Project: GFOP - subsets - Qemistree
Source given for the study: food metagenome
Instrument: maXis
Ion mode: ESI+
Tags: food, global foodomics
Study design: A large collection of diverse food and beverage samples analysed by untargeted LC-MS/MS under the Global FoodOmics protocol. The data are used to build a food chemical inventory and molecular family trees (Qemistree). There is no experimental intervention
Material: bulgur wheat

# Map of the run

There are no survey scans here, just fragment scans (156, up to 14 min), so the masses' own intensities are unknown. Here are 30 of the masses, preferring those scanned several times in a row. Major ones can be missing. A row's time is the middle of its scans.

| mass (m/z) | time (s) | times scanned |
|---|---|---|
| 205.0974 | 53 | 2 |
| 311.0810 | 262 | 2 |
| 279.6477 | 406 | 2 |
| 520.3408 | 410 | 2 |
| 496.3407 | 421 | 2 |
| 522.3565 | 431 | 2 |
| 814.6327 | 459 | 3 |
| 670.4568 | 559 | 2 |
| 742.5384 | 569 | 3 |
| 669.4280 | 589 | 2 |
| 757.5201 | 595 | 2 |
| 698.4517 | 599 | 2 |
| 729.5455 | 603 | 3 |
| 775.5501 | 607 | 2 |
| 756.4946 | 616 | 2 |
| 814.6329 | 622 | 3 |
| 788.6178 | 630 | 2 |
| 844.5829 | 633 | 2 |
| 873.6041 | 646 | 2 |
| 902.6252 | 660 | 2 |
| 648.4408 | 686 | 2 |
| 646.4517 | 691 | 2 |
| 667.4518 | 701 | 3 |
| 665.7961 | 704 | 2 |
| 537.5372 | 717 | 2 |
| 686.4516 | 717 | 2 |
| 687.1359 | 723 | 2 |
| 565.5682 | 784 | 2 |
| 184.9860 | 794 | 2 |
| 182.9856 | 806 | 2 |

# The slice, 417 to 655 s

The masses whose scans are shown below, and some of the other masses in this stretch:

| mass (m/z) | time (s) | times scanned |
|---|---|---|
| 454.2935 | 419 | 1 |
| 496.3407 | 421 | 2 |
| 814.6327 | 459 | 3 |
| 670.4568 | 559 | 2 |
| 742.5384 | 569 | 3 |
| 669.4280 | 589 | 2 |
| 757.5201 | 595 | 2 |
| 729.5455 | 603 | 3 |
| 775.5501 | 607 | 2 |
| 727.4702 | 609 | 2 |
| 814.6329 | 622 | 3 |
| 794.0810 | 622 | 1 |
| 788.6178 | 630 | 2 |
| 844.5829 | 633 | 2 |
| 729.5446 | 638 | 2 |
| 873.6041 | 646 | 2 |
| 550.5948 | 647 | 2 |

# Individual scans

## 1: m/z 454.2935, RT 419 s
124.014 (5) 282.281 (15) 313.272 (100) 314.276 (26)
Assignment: The ion is C21H45NO7P+.

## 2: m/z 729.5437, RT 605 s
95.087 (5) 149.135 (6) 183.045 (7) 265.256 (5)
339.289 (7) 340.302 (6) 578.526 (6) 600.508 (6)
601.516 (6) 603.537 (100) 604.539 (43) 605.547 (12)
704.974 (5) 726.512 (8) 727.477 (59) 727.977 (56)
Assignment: Tentatively CCCCCC=CCC=CCCCCCCCC(=O)OC(COC(=O)CCCCCCCCCCCCCCCCC)COP(=O)(O)OCC or a related isomer (C41H77O8P, [M+H]+). Confidence 0.59.
Peak formulas, by exact mass:
603.537 = C39H71O4+
183.045 = C12H7O2+
95.087 = C7H11+

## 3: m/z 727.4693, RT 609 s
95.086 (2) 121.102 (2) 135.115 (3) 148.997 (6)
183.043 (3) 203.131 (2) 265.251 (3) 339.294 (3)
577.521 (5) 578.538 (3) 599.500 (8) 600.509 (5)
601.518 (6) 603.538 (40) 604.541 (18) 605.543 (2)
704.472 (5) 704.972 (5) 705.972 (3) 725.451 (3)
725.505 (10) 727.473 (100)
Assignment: Low-mass fragments fit 121.102 C9H13+, 95.086 C7H11+. No confident formula. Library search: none.

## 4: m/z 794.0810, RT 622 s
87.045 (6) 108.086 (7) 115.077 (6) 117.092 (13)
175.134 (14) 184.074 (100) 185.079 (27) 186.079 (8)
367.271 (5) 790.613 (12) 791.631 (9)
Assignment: Low-mass fragments fit 117.092 C6H13O2+, 87.045 C4H7O2+. No confident formula. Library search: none.

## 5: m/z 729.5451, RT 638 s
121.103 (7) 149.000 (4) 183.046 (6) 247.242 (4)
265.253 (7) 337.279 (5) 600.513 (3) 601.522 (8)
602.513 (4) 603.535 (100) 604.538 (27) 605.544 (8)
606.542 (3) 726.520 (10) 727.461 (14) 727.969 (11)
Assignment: Tentatively CCCCCCCCC=CCCCCCCCC(=O)OCC(COP(=O)(O)OCC)OC(=O)CCCCCCCC=CCCCCCCCC or a related isomer (C41H77O8P, [M+H]+). Confidence 0.53. Likely class: Glycerophospholipids.
Peak formulas, by exact mass:
603.535 = C39H71O4+
601.522 = C39H69O4+
265.253 = C18H33O+
183.046 = C12H7O2+
149.000 = C4H6O4P+

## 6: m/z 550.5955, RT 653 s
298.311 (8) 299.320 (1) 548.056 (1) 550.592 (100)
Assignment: Tentative composition C37H76NO+. Confidence 0.77.
Chance of each structure for C37H75NO [M+H]+:
N-octadecylnonadecanamide, CCCCCCCCCCCCCCCCCCNC(=O)CCCCCCCCCCCCCCCCCC (0.37)
N-methyl-N-octadecyloctadecanamide, CCCCCCCCCCCCCCCCCCN(C)C(=O)CCCCCCCCCCCCCCCCC (0.05)
other (0.58)
Peak formulas, by exact mass:
550.592 = precursor
298.311 = C19H40NO+

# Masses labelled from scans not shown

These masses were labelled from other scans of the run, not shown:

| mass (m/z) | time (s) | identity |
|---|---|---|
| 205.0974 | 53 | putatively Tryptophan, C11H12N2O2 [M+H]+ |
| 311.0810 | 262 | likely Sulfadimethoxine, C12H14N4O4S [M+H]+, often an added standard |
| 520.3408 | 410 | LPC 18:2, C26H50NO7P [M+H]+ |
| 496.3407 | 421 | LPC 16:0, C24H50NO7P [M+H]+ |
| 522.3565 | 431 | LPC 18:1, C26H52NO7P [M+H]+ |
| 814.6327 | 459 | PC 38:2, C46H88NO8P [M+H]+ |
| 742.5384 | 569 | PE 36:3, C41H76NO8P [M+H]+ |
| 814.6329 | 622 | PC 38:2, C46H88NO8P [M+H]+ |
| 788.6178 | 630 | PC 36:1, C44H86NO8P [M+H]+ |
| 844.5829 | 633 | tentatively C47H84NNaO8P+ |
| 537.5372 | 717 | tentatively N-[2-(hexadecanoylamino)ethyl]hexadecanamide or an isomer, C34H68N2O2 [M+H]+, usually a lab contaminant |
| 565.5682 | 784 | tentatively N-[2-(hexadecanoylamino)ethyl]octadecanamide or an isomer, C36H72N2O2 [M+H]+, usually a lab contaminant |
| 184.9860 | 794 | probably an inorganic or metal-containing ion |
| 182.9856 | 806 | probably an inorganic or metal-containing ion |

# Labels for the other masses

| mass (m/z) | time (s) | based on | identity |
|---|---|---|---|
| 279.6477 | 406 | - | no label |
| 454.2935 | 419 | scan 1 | probably C21H45NO7P+ |
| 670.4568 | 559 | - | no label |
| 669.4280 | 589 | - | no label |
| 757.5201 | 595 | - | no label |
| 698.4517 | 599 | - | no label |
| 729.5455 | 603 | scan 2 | tentatively CCCCCC=CCC=CCCCCCCCC(=O)OC(COC(=O)CCCCCCCCCCCCCCCCC)COP(=O)(O)OCC or an isomer, C41H77O8P [M+H]+ |
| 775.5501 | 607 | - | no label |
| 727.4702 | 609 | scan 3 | no label |
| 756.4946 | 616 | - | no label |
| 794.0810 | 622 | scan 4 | no label |
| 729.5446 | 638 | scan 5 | tentatively CCCCCCCCC=CCCCCCCCC(=O)OCC(COP(=O)(O)OCC)OC(=O)CCCCCCCC=CCCCCCCCC or an isomer, C41H77O8P [M+H]+ |
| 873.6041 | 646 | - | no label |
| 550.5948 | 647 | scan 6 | tentatively C37H76NO+ |
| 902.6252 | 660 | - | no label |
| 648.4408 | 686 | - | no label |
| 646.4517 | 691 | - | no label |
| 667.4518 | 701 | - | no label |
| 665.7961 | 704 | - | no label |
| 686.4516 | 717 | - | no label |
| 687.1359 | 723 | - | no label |